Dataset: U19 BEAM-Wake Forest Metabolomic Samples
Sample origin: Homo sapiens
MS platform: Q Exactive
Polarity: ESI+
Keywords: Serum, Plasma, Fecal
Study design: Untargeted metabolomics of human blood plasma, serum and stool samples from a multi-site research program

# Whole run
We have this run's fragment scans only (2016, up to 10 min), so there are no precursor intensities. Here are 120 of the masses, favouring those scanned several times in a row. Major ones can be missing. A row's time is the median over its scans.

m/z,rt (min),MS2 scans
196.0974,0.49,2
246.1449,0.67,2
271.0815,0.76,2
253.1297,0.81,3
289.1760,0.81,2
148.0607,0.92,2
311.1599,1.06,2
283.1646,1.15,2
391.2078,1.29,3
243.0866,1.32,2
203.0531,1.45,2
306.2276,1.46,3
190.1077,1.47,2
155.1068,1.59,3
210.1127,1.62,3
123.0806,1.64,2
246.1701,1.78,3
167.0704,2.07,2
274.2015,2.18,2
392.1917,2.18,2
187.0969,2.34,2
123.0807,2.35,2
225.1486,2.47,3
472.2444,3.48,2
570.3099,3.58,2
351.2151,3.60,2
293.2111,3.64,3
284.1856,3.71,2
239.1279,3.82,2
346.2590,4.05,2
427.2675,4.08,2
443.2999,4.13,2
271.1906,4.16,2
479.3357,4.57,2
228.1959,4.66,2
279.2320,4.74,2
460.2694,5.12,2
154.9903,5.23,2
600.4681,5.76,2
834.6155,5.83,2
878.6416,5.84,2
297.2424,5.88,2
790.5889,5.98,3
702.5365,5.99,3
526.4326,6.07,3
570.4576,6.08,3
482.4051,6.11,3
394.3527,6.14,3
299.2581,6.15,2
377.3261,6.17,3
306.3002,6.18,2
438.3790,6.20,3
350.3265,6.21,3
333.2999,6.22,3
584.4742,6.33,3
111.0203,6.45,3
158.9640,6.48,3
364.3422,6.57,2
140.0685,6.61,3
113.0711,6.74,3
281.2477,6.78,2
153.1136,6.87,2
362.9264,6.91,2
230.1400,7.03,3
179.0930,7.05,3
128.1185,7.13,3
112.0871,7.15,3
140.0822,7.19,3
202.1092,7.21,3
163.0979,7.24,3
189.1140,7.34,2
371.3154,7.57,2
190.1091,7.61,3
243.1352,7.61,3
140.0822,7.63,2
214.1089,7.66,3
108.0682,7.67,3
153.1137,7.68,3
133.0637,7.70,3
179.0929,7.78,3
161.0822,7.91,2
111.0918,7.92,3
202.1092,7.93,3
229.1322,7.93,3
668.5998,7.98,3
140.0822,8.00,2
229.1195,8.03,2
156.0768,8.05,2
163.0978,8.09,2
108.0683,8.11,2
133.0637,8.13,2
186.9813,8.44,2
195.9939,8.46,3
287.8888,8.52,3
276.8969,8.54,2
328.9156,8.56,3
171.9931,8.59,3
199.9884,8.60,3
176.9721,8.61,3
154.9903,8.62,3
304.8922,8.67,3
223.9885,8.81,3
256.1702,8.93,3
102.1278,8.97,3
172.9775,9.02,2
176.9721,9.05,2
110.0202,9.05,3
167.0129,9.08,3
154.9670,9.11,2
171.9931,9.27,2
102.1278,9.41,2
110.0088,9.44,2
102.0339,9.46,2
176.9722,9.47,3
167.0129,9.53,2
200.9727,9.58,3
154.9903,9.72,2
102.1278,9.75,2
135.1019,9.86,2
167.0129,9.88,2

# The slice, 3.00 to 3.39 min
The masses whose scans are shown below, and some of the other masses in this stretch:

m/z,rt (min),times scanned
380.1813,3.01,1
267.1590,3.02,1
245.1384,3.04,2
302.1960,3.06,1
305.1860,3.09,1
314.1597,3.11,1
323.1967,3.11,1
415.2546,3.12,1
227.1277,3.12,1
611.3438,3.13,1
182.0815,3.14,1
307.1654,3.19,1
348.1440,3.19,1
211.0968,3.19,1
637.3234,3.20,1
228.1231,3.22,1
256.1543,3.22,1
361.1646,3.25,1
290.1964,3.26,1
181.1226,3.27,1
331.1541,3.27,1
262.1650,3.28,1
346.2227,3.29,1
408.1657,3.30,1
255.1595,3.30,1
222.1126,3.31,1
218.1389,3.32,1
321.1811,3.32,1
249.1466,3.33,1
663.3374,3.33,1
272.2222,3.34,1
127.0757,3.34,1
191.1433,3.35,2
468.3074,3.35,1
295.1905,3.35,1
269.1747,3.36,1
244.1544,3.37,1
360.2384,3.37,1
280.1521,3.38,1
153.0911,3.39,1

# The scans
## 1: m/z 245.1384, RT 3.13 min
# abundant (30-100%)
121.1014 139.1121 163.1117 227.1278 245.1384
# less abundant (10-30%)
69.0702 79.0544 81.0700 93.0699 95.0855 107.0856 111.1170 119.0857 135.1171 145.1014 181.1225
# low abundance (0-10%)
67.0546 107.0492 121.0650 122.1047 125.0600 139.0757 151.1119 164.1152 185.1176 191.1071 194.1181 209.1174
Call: C12H21O5+; most likely C12H20O5 as [M+H]+. No structure assigned.
Peak assignments: 67.0546 = C5H7+ | 69.0702 = C5H9+ | 79.0544 = C6H7+ | 81.0700 = C6H9+ | 93.0699 = C7H9+ | 95.0855 = C7H11+ | 107.0492 = C7H7O+ | 107.0856 = C8H11+ | 111.1170 = C8H15+ | 119.0857 = C9H11+ | 121.0650 = C8H9O+ | 121.1014 = C9H13+ | 125.0600 = C7H9O2+ | 135.1171 = C10H15+ | 139.0757 = C8H11O2+ | 139.1121 = C9H15O+ | 145.1014 = C11H13+ | 151.1119 = C10H15O+ (loss of C2H6O4) | 163.1117 = C11H15O+ | 181.1225 = C11H17O2+ (loss of CH2O2 + H2O) | 185.1176 = C10H17O3+ (loss of C2H4O2) | 191.1071 = C12H15O2+ (loss of 3 H2O) | 209.1174 = C12H17O3+ (loss of 2 H2O) | 227.1278 = C12H19O4+ (loss of H2O) | 245.1384 = C12H21O5+ (precursor)
Candidates for C12H20O5 [M+H]+, with the chance of each: Pandangolide 1a, CC1CCCCCC(O)C(=O)C(O)CC(=O)O1: 9% | 6-[5-(carboxymethyl)oxolan-2-yl]hexanoic acid, O=C(O)CCCCCC1CCC(CC(=O)O)O1: 5% | O=C(O)CCCCCCCC1OC(=O)CC1O: 3% | not listed: 83%

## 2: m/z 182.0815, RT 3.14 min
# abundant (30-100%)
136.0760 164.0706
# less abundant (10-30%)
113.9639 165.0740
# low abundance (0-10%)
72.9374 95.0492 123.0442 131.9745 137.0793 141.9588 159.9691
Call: C9H12NO3+; most likely C9H11NO3 as [M+H]+. No structure assigned.
Peak assignments: 136.0760 = C8H10NO+ (loss of CH2O2) | 164.0706 = C9H10NO2+ (loss of H2O)

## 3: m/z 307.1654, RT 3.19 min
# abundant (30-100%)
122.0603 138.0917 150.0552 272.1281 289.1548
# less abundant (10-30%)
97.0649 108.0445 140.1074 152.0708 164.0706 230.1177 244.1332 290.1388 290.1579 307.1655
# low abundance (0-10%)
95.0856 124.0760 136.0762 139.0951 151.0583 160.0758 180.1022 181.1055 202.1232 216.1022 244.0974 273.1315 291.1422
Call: The ion is C16H23N2O4+.
Peak assignments: 95.0856 = C7H11+ | 97.0649 = C6H9O+ | 108.0445 = C6H6NO+ | 122.0603 = C7H8NO+ | 124.0760 = C7H10NO+ | 136.0762 = C8H10NO+ | 138.0917 = C8H12NO+ | 140.1074 = C8H14NO+ | 150.0552 = C8H8NO2+ | 152.0708 = C8H10NO2+ | 160.0758 = C10H10NO+ | 164.0706 = C9H10NO2+ | 180.1022 = C10H14NO2+ | 202.1232 = C13H16NO+ | 216.1022 = C13H14NO2+ (loss of C3H9NO2) | 230.1177 = C14H16NO2+ (loss of C2H7NO2) | 244.0974 = C14H14NO3+ | 244.1332 = C15H18NO2+ (loss of CH5NO2) | 272.1281 = C16H18NO3+ (loss of H2O + NH3) | 289.1548 = C16H21N2O3+ (loss of H2O) | 290.1388 = C16H20NO4+ (loss of NH3) | 307.1655 = C16H23N2O4+ (precursor)

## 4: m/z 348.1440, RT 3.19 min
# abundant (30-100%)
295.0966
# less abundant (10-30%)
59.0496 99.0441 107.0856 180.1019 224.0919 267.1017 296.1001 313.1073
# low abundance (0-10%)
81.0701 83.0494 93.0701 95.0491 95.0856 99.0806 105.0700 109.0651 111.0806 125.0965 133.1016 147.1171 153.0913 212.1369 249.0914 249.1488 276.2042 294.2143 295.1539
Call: The ion is C18H22NO6+.
Peak assignments: 59.0496 = C3H7O+ | 81.0701 = C6H9+ | 83.0494 = C5H7O+ | 93.0701 = C7H9+ | 95.0491 = C6H7O+ | 95.0856 = C7H11+ | 99.0441 = C5H7O2+ | 99.0806 = C6H11O+ | 105.0700 = C8H9+ | 107.0856 = C8H11+ | 109.0651 = C7H9O+ | 111.0806 = C7H11O+ | 125.0965 = C8H13O+ | 133.1016 = C10H13+ | 147.1171 = C11H15+ | 153.0913 = C9H13O2+ | 180.1019 = C10H14NO2+ | 224.0919 = C11H14NO4+ | 249.0914 = C17H13O2+ | 249.1488 = C15H21O3+ (loss of C3HNO3) | 267.1017 = C17H15O3+ | 295.0966 = C18H15O4+ (loss of 2 H2O + NH3) | 313.1073 = C18H17O5+ (loss of H2O + NH3)

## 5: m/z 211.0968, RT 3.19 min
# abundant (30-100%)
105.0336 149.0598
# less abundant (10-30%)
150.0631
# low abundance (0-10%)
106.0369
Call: C11H15O4+; most likely C11H14O4 as [M+H]+. No structure assigned. Class: Benzene and substituted derivatives.
Peak assignments: 105.0336 = C7H5O+ | 149.0598 = C9H9O2+ (loss of C2H6O2)
Candidates for C11H14O4 [M+H]+, with the chance of each: 2-(2-Hydroxyethoxy)ethyl benzoate, O=C(OCCOCCO)c1ccccc1: 60% | not listed: 40%

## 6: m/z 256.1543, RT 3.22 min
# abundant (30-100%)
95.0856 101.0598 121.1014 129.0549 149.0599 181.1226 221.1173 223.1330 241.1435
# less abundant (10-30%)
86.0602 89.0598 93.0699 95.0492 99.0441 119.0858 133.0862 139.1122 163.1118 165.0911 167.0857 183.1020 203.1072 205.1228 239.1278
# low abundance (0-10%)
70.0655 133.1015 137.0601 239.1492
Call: The ion is C13H22NO4+.
Peak assignments: 89.0598 = C4H9O2+ | 93.0699 = C7H9+ | 95.0492 = C6H7O+ | 95.0856 = C7H11+ | 99.0441 = C5H7O2+ | 101.0598 = C5H9O2+ | 119.0858 = C9H11+ | 121.1014 = C9H13+ | 129.0549 = C6H9O3+ | 133.0862 = C6H13O3+ | 133.1015 = C10H13+ | 137.0601 = C8H9O2+ | 139.1122 = C9H15O+ | 163.1118 = C11H15O+ (loss of C2H7NO3) | 165.0911 = C10H13O2+ (loss of C3H9NO2) | 167.0857 = C13H11+ | 181.1226 = C11H17O2+ (loss of C2H5NO2) | 183.1020 = C10H15O3+ (loss of C3H7NO) | 203.1072 = C13H15O2+ (loss of 2 H2O + NH3) | 221.1173 = C13H17O3+ (loss of H2O + NH3) | 239.1278 = C13H19O4+ (loss of NH3)

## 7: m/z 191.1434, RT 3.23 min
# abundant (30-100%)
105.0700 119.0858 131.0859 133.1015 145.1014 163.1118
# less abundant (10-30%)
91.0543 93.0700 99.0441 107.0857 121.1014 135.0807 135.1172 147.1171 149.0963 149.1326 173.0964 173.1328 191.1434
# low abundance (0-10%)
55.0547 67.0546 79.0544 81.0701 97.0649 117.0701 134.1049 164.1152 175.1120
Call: The ion is C13H19O+.
Peak assignments: 55.0547 = C4H7+ | 67.0546 = C5H7+ | 79.0544 = C6H7+ | 81.0701 = C6H9+ | 91.0543 = C7H7+ | 93.0700 = C7H9+ (loss of C6H10O) | 97.0649 = C6H9O+ (loss of C7H10) | 105.0700 = C8H9+ (loss of C5H10O) | 107.0857 = C8H11+ (loss of C5H8O) | 117.0701 = C9H9+ (loss of C4H10O) | 119.0858 = C9H11+ (loss of C4H8O) | 121.1014 = C9H13+ (loss of C4H6O) | 131.0859 = C10H11+ (loss of C3H8O) | 133.1015 = C10H13+ (loss of C3H6O) | 135.0807 = C9H11O+ (loss of C4H8) | 135.1172 = C10H15+ (loss of C3H4O) | 145.1014 = C11H13+ (loss of C2H6O) | 147.1171 = C11H15+ (loss of C2H4O) | 149.0963 = C10H13O+ (loss of C3H6) | 149.1326 = C11H17+ (loss of C2H2O) | 163.1118 = C11H15O+ (loss of C2H4) | 173.1328 = C13H17+ (loss of H2O) | 175.1120 = C12H15O+ (loss of CH4) | 191.1434 = C13H19O+ (precursor)

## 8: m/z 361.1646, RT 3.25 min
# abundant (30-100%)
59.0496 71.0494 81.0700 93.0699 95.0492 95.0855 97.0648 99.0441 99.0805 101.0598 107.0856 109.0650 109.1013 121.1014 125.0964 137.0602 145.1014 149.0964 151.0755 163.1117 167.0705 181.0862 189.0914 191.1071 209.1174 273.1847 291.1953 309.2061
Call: The ion is C20H25O6+.
Peak assignments: 59.0496 = C3H7O+ | 71.0494 = C4H7O+ | 81.0700 = C6H9+ | 93.0699 = C7H9+ | 95.0492 = C6H7O+ | 95.0855 = C7H11+ | 97.0648 = C6H9O+ | 99.0441 = C5H7O2+ | 99.0805 = C6H11O+ | 101.0598 = C5H9O2+ | 107.0856 = C8H11+ | 109.0650 = C7H9O+ | 109.1013 = C8H13+ | 121.1014 = C9H13+ | 125.0964 = C8H13O+ | 137.0602 = C8H9O2+ | 145.1014 = C11H13+ | 149.0964 = C10H13O+ | 151.0755 = C9H11O2+ | 163.1117 = C11H15O+ | 167.0705 = C9H11O3+ | 181.0862 = C10H13O3+ | 189.0914 = C12H13O2+ | 191.1071 = C12H15O2+ | 209.1174 = C12H17O3+ | 273.1847 = C18H25O2+ (loss of C2O4)

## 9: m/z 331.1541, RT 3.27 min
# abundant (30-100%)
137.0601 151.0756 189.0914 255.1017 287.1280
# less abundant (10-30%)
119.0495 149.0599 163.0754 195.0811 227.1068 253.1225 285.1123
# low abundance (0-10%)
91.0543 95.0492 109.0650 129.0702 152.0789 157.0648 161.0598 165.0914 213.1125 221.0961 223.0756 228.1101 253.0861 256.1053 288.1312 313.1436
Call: The ion is C19H23O5+.
Peak assignments: 91.0543 = C7H7+ | 95.0492 = C6H7O+ | 109.0650 = C7H9O+ | 119.0495 = C8H7O+ | 129.0702 = C10H9+ | 137.0601 = C8H9O2+ | 149.0599 = C9H9O2+ | 151.0756 = C9H11O2+ | 157.0648 = C11H9O+ | 161.0598 = C10H9O2+ | 163.0754 = C10H11O2+ | 165.0914 = C10H13O2+ | 189.0914 = C12H13O2+ | 195.0811 = C14H11O+ | 213.1125 = C11H17O4+ | 221.0961 = C16H13O+ | 227.1068 = C15H15O2+ | 253.0861 = C16H13O3+ | 253.1225 = C17H17O2+ (loss of C2H6O3) | 255.1017 = C16H15O3+ (loss of C3H8O2) | 285.1123 = C17H17O4+ (loss of C2H6O) | 287.1280 = C17H19O4+ (loss of C2H4O) | 313.1436 = C19H21O4+ (loss of H2O)

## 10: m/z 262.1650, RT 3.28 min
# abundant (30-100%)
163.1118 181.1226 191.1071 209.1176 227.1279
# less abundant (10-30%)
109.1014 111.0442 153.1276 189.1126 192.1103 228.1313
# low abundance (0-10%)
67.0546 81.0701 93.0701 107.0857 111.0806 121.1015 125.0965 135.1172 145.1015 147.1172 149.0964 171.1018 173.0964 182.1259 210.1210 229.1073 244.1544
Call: C12H24NO5+; most likely C12H20O5 as [M+NH4]+. No structure assigned.
Peak assignments: 67.0546 = C5H7+ | 81.0701 = C6H9+ | 93.0701 = C7H9+ | 107.0857 = C8H11+ | 109.1014 = C8H13+ | 111.0442 = C6H7O2+ | 111.0806 = C7H11O+ | 121.1015 = C9H13+ | 125.0965 = C8H13O+ | 135.1172 = C10H15+ | 145.1015 = C11H13+ | 147.1172 = C11H15+ | 149.0964 = C10H13O+ | 153.1276 = C10H17O+ | 163.1118 = C11H15O+ | 171.1018 = C9H15O3+ (loss of C3H9NO2) | 173.0964 = C12H13O+ | 181.1226 = C11H17O2+ | 189.1126 = C9H17O4+ (loss of C3H7NO) | 191.1071 = C12H15O2+ | 209.1176 = C12H17O3+ (loss of 2 H2O + NH3) | 227.1279 = C12H19O4+ (loss of H2O + NH3) | 244.1544 = C12H22NO4+ (loss of H2O)

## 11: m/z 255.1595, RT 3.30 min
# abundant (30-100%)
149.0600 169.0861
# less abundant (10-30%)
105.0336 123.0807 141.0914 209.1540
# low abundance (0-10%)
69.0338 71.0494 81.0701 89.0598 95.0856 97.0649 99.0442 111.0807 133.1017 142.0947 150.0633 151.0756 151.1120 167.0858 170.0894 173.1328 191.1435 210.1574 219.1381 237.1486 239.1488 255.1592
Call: C14H23O4+; most likely C14H22O4 as [M+H]+. No structure assigned.
Peak assignments: 69.0338 = C4H5O+ | 95.0856 = C7H11+ | 105.0336 = C7H5O+ | 123.0807 = C8H11O+ | 141.0914 = C8H13O2+ | 151.0756 = C9H11O2+ | 169.0861 = C9H13O3+ (loss of C5H10O) | 209.1540 = C13H21O2+ (loss of CH2O2) | 255.1592 = C14H23O4+ (precursor)

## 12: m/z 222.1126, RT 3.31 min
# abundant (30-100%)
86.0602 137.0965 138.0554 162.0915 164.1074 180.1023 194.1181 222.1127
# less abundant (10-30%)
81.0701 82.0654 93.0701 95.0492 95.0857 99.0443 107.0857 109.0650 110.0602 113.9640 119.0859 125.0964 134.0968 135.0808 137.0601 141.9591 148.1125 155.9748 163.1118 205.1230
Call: The ion is C12H16NO3+.
Peak assignments: 81.0701 = C6H9+ | 82.0654 = C5H8N+ | 86.0602 = C4H8NO+ | 93.0701 = C7H9+ | 95.0492 = C6H7O+ | 95.0857 = C7H11+ | 99.0443 = C5H7O2+ | 107.0857 = C8H11+ | 109.0650 = C7H9O+ | 110.0602 = C6H8NO+ | 119.0859 = C9H11+ | 125.0964 = C8H13O+ (loss of C4H3NO2) | 134.0968 = C9H12N+ (loss of C3H4O3) | 135.0808 = C9H11O+ (loss of C3H5NO2) | 137.0601 = C8H9O2+ (loss of C4H7NO) | 137.0965 = C9H13O+ (loss of C3H3NO2) | 138.0554 = C7H8NO2+ (loss of C5H8O) | 148.1125 = C10H14N+ (loss of C2H2O3) | 162.0915 = C10H12NO+ (loss of C2H4O2) | 163.1118 = C11H15O+ (loss of CHNO2) | 164.1074 = C10H14NO+ (loss of C2H2O2) | 180.1023 = C10H14NO2+ (loss of C2H2O) | 194.1181 = C11H16NO2+ (loss of CO) | 222.1127 = C12H16NO3+ (precursor)

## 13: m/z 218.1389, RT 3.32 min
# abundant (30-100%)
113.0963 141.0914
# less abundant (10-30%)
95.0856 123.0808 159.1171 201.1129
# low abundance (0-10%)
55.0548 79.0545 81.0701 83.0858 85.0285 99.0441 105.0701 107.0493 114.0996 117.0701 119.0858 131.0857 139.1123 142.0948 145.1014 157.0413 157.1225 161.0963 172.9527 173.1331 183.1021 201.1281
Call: The ion is C10H20NO4+.
Peak assignments: 55.0548 = C4H7+ | 79.0545 = C6H7+ | 81.0701 = C6H9+ | 83.0858 = C6H11+ | 85.0285 = C4H5O2+ | 95.0856 = C7H11+ | 99.0441 = C5H7O2+ | 105.0701 = C8H9+ | 107.0493 = C7H7O+ | 113.0963 = C7H13O+ | 117.0701 = C9H9+ | 119.0858 = C9H11+ | 123.0808 = C8H11O+ | 139.1123 = C9H15O+ (loss of CH5NO3) | 141.0914 = C8H13O2+ (loss of C2H7NO2) | 157.1225 = C9H17O2+ (loss of CH3NO2) | 183.1021 = C10H15O3+ (loss of H2O + NH3) | 201.1129 = C10H17O4+ (loss of NH3)

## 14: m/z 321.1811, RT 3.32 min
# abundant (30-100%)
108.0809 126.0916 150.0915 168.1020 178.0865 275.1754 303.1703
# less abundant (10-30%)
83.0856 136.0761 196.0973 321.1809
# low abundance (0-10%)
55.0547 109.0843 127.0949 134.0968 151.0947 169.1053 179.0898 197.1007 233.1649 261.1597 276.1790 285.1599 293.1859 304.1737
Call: C17H25N2O4+; most likely C17H24N2O4 as [M+H]+. No structure assigned.
Peak assignments: 55.0547 = C4H7+ | 83.0856 = C6H11+ | 108.0809 = C7H10N+ | 126.0916 = C7H12NO+ | 134.0968 = C9H12N+ | 136.0761 = C8H10NO+ | 150.0915 = C9H12NO+ | 168.1020 = C9H14NO2+ | 178.0865 = C10H12NO2+ | 196.0973 = C10H14NO3+ | 233.1649 = C14H21N2O+ (loss of C3H4O3) | 261.1597 = C15H21N2O2+ (loss of C2H4O2) | 275.1754 = C16H23N2O2+ (loss of CH2O2) | 293.1859 = C16H25N2O3+ (loss of CO) | 303.1703 = C17H23N2O3+ (loss of H2O) | 321.1809 = C17H25N2O4+ (precursor)

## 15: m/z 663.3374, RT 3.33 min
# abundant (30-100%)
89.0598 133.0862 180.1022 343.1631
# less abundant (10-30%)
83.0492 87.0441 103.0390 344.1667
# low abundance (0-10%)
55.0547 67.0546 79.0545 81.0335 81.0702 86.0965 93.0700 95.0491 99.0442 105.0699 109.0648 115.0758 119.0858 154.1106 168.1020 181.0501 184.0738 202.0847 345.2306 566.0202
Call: Elutes with scan 14, and together they fit one molecule, C17H24N2O4, as [M+H]+ there and [2M+Na]+ here. The ion is then C34H48N4NaO8+.
Peak assignments: 55.0547 = C4H7+ | 67.0546 = C5H7+ | 79.0545 = C6H7+ | 81.0335 = C5H5O+ | 81.0702 = C6H9+ | 83.0492 = C5H7O+ | 86.0965 = C5H12N+ | 87.0441 = C4H7O2+ | 93.0700 = C7H9+ | 95.0491 = C6H7O+ | 99.0442 = C5H7O2+ | 103.0390 = C4H7O3+ | 105.0699 = C8H9+ | 109.0648 = C7H9O+ | 115.0758 = C6H11O2+ | 119.0858 = C9H11+ | 168.1020 = C9H14NO2+ | 180.1022 = C10H14NO2+ | 181.0501 = C9H9O4+ | 202.0847 = C10H13NNaO2+ | 343.1631 = C17H24N2NaO4+ | 345.2306 = C22H30N2Na+

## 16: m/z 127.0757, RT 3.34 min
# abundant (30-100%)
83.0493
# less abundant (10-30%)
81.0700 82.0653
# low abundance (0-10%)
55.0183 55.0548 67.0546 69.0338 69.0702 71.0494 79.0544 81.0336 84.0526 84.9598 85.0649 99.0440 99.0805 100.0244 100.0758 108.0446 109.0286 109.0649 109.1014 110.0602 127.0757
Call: The ion is C7H11O2+.
Peak assignments: 55.0548 = C4H7+ (loss of C3H4O2) | 81.0700 = C6H9+ (loss of CH2O2) | 83.0493 = C5H7O+ (loss of C2H4O) | 109.0649 = C7H9O+ (loss of H2O) | 127.0757 = C7H11O2+ (precursor)

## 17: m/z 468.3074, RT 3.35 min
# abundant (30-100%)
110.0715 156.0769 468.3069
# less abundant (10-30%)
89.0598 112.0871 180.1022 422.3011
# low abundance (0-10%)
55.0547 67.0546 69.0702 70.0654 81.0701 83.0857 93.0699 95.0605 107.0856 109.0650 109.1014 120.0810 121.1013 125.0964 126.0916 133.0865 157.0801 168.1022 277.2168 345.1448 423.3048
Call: C24H42N3O6+; most likely C24H41N3O6 as [M+H]+. No structure assigned.
Peak assignments: 55.0547 = C4H7+ | 67.0546 = C5H7+ | 69.0702 = C5H9+ | 70.0654 = C4H8N+ | 81.0701 = C6H9+ | 83.0857 = C6H11+ | 93.0699 = C7H9+ | 95.0605 = C5H7N2+ | 107.0856 = C8H11+ | 109.0650 = C7H9O+ | 109.1014 = C8H13+ | 110.0715 = C5H8N3+ | 112.0871 = C5H10N3+ | 120.0810 = C8H10N+ | 121.1013 = C9H13+ | 125.0964 = C8H13O+ | 126.0916 = C7H12NO+ | 156.0769 = C6H10N3O2+ | 168.1022 = C9H14NO2+ | 180.1022 = C10H14NO2+ | 277.2168 = C18H29O2+ | 422.3011 = C23H40N3O4+ (loss of CH2O2) | 468.3069 = C24H42N3O6+ (precursor)

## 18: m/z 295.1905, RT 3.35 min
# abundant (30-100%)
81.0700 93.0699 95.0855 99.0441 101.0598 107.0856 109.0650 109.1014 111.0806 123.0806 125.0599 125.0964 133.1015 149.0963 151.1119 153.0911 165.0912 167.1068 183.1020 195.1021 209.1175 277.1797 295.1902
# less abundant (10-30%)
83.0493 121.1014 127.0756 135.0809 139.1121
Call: The ion is C17H27O4+.
Peak assignments: 81.0700 = C6H9+ | 83.0493 = C5H7O+ | 93.0699 = C7H9+ | 95.0855 = C7H11+ | 99.0441 = C5H7O2+ | 101.0598 = C5H9O2+ | 107.0856 = C8H11+ | 109.0650 = C7H9O+ | 109.1014 = C8H13+ | 111.0806 = C7H11O+ | 121.1014 = C9H13+ | 123.0806 = C8H11O+ | 125.0599 = C7H9O2+ | 125.0964 = C8H13O+ | 127.0756 = C7H11O2+ | 133.1015 = C10H13+ | 135.0809 = C9H11O+ | 139.1121 = C9H15O+ | 149.0963 = C10H13O+ | 151.1119 = C10H15O+ | 153.0911 = C9H13O2+ | 165.0912 = C10H13O2+ | 167.1068 = C10H15O2+ | 183.1020 = C10H15O3+ | 195.1021 = C11H15O3+ | 209.1175 = C12H17O3+ (loss of C5H10O) | 277.1797 = C17H25O3+ (loss of H2O) | 295.1902 = C17H27O4+ (precursor)

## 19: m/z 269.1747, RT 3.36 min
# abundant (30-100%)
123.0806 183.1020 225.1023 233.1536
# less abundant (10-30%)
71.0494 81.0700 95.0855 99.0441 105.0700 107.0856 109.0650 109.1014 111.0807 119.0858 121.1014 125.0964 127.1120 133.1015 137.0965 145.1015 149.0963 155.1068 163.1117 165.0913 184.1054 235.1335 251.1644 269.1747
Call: The ion is C15H25O4+.
Peak assignments: 71.0494 = C4H7O+ | 81.0700 = C6H9+ | 95.0855 = C7H11+ | 99.0441 = C5H7O2+ | 105.0700 = C8H9+ | 107.0856 = C8H11+ | 109.0650 = C7H9O+ | 109.1014 = C8H13+ | 111.0807 = C7H11O+ | 119.0858 = C9H11+ | 121.1014 = C9H13+ | 123.0806 = C8H11O+ | 125.0964 = C8H13O+ | 127.1120 = C8H15O+ | 133.1015 = C10H13+ | 137.0965 = C9H13O+ | 145.1015 = C11H13+ | 149.0963 = C10H13O+ | 155.1068 = C9H15O2+ | 163.1117 = C11H15O+ | 165.0913 = C10H13O2+ | 183.1020 = C10H15O3+ (loss of C5H10O) | 233.1536 = C15H21O2+ (loss of 2 H2O) | 235.1335 = C14H19O3+ | 251.1644 = C15H23O3+ (loss of H2O) | 269.1747 = C15H25O4+ (precursor)

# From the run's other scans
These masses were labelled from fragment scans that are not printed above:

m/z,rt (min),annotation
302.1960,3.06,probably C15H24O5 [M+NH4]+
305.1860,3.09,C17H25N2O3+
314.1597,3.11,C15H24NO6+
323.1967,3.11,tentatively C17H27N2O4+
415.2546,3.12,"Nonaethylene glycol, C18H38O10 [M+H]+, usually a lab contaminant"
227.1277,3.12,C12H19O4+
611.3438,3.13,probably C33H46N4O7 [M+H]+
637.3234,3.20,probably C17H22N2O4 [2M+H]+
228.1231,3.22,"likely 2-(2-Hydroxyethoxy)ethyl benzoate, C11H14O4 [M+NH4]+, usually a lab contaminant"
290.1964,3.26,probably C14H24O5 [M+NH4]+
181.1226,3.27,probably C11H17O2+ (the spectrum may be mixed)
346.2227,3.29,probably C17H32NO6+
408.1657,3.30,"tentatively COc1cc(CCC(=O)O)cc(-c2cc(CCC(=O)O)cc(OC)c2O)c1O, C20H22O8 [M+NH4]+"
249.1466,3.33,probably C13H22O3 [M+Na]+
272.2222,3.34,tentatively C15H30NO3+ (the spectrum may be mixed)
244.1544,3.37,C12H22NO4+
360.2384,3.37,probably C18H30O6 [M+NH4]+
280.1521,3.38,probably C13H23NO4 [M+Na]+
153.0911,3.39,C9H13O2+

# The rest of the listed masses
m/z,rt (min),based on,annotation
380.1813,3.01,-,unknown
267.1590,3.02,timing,probably [M+H-H2O]+ of the molecule that gives 302.1960 (C15H24O5)
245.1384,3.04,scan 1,probably C12H20O5 [M+H]+
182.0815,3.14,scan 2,probably C9H11NO3 [M+H]+
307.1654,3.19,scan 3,C16H23N2O4+
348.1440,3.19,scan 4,C18H22NO6+
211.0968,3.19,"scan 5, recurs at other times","probably C11H14O4 [M+H]+ (perhaps background, or a peak's tail)"
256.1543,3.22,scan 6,C13H22NO4+
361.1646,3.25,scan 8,C20H25O6+
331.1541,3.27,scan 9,C19H23O5+
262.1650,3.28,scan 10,probably C12H20O5 [M+NH4]+
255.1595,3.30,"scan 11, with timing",probably [M+H-H2O]+ of the molecule that gives 290.1964 (C14H24O5)
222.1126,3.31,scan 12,C12H16NO3+
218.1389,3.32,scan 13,C10H20NO4+
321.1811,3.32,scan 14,probably C17H24N2O4 [M+H]+
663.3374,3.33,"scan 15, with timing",probably [2M+Na]+ of the molecule that gives 321.1811 (C17H24N2O4)
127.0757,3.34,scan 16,C7H11O2+
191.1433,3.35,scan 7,C13H19O+
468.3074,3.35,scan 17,probably C24H41N3O6 [M+H]+
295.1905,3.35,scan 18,C17H27O4+
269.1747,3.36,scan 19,C15H25O4+

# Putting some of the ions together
- At 3.06 min, 2 masses probably come from one molecule, C15H24O5: 302.1960 [M+NH4]+ and 267.1590 [M+H-H2O]+.
- At 3.26 min, 2 masses probably come from one molecule, C14H24O5: 290.1964 [M+NH4]+ and 255.1595 [M+H-H2O]+.
- At 3.32 min, 2 masses probably come from one molecule, C17H24N2O4: 321.1811 [M+H]+ and 663.3374 [2M+Na]+.